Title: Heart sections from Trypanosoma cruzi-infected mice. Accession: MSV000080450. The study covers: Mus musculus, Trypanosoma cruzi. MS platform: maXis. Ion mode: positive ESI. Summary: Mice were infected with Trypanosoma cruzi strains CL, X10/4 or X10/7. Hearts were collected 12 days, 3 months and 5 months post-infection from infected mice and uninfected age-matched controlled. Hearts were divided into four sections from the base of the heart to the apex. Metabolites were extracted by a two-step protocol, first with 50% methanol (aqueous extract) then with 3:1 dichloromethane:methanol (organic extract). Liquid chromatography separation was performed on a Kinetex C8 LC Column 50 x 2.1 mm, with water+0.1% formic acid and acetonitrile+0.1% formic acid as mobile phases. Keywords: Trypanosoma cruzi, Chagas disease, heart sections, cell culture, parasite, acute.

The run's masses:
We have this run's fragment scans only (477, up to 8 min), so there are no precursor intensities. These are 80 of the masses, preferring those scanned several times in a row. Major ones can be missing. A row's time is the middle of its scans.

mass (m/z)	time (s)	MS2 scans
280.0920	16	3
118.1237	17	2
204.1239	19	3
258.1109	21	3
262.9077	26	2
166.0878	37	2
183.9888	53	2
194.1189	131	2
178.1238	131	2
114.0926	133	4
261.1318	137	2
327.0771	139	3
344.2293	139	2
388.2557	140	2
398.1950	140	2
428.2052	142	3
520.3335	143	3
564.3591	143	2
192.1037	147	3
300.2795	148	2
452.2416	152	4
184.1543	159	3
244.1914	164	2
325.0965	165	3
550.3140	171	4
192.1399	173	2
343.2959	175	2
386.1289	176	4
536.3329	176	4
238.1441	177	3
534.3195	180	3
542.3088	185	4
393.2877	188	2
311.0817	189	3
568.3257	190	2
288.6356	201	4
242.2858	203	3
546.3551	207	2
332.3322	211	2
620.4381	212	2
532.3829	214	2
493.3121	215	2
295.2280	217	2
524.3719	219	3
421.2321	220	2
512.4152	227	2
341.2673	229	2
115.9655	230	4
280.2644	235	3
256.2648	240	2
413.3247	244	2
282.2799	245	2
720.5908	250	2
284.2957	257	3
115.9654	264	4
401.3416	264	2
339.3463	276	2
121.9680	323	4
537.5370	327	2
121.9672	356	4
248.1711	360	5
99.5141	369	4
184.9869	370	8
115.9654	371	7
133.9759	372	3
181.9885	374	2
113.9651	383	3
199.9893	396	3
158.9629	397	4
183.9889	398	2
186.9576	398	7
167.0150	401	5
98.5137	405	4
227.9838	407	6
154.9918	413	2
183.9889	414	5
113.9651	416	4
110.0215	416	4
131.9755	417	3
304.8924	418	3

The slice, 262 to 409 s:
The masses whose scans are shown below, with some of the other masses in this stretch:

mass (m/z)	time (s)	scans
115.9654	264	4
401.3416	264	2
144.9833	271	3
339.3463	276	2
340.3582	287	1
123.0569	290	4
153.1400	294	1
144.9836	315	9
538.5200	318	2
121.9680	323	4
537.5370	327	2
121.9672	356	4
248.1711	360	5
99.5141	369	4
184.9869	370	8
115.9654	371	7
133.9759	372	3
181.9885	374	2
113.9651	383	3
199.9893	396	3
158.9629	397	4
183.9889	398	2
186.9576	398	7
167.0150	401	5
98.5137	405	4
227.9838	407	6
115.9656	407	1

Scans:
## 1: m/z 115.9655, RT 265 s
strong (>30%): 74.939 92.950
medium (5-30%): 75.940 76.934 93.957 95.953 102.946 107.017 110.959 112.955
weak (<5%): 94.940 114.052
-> Likely inorganic or metal-containing ion. (p = 0.80)

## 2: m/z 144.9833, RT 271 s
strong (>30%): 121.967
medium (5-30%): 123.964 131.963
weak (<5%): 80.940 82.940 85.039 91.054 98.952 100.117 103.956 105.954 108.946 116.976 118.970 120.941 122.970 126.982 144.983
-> Likely inorganic or metal-containing ion. (p = 0.80)

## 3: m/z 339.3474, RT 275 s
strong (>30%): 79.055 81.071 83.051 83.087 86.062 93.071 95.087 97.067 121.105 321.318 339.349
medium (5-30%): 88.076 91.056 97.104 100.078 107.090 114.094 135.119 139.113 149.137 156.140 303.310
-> Low-mass fragments fit 135.119 C10H15+, 114.094 C6H12NO+, 97.067 C6H9O+, 95.087 C7H11+, 93.071 C7H9+, 91.056 C7H7+, 88.076 C4H10NO+, 86.062 C4H8NO+, 83.087 C6H11+, 81.071 C6H9+. Possible markers: 91.056 (benzyl or tropylium). Ranked ion formulas (unconfirmed): C20H43N4+ 0.10.

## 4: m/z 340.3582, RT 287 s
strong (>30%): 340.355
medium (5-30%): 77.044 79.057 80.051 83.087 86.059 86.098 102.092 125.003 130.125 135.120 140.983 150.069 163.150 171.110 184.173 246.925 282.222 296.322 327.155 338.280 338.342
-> Low-mass fragments fit 86.098 C5H12N+, 83.087 C6H11+, 80.051 C5H6N+. Possible markers: 86.098 (leucine or isoleucine immonium).

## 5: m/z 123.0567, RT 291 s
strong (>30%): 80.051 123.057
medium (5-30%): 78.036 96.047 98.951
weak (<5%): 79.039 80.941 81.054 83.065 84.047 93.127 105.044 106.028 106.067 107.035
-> [M+H]+ of C6H6N2O; best candidate, uncertain: Nicotinamide, NC(=O)c1cccnc1. A better scan would help confirm this. (p = 0.62).
Ranked candidates for C6H6N2O [M+H]+: 0.62 Nicotinamide, NC(=O)c1cccnc1; 0.04 Isonicotinamide, NC(=O)c1ccncc1; 0.34 not listed
Annotated peaks: 78.036 C5H4N+; 80.051 C5H6N+; 96.047 C5H6NO+; 123.057 C6H7N2O+ precursor

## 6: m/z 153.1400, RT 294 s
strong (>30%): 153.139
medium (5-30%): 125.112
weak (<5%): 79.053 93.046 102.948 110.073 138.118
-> The ion is C9H17N2+. A better scan would help confirm this.

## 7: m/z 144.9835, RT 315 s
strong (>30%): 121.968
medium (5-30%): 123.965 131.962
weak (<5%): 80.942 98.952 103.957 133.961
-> Ion formula probably C5H2N2NaS+. A better scan would help confirm this. Some main peaks are unassigned, so the spectrum may be mixed.

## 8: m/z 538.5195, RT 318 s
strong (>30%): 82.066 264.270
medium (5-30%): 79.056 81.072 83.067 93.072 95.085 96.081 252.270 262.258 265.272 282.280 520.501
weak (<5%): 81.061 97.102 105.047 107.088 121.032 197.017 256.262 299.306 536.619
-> Cer 18:1;O2/16:0, C34H67NO3, [M+H]+; ceramide by its class-specific fragments. Double-bond positions are not determined.
Annotated peaks: 79.056 C6H7+; 81.072 C6H9+; 82.066 C5H8N+; 93.072 C7H9+; 96.081 C6H10N+; 97.102 C7H13+; 252.270 C17H34N+; 262.258 C18H32N+; 264.270 C18H34N+; 282.280 C18H36NO+

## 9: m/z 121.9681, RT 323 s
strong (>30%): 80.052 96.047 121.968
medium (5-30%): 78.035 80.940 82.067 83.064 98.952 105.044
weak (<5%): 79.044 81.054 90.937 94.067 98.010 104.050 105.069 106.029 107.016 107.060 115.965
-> Likely inorganic or metal-containing ion. A better scan would help confirm this. (p = 0.71)

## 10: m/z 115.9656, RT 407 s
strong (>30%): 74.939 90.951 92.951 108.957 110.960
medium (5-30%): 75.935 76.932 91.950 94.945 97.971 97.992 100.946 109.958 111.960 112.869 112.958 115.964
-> Likely inorganic or metal-containing ion. A better scan would help confirm this. (p = 0.78)

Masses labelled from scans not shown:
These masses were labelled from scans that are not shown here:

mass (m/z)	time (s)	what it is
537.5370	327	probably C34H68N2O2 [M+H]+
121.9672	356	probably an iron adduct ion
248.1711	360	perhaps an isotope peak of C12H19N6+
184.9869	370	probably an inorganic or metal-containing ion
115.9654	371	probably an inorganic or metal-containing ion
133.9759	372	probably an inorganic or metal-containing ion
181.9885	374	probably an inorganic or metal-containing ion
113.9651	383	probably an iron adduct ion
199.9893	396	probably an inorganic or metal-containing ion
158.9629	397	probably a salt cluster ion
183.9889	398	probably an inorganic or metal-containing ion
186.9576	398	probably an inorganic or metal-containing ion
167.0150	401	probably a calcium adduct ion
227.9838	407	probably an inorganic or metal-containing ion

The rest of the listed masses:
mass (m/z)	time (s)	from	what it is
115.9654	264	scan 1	probably an inorganic or metal-containing ion
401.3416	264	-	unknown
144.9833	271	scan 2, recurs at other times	probably an inorganic or metal-containing ion (perhaps background, or a peak's tail)
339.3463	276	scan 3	unknown
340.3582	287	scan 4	unknown
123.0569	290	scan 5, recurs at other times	tentatively Nicotinamide, C6H6N2O [M+H]+ (perhaps background, or a peak's tail)
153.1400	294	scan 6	probably C9H17N2+
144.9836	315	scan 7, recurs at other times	tentatively C5H2N2NaS+ (the spectrum may be mixed) (perhaps background, or a peak's tail)
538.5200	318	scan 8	Cer 18:1;O2/16:0, C34H67NO3 [M+H]+
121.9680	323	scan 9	probably an inorganic or metal-containing ion
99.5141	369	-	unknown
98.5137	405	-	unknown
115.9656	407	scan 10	probably an inorganic or metal-containing ion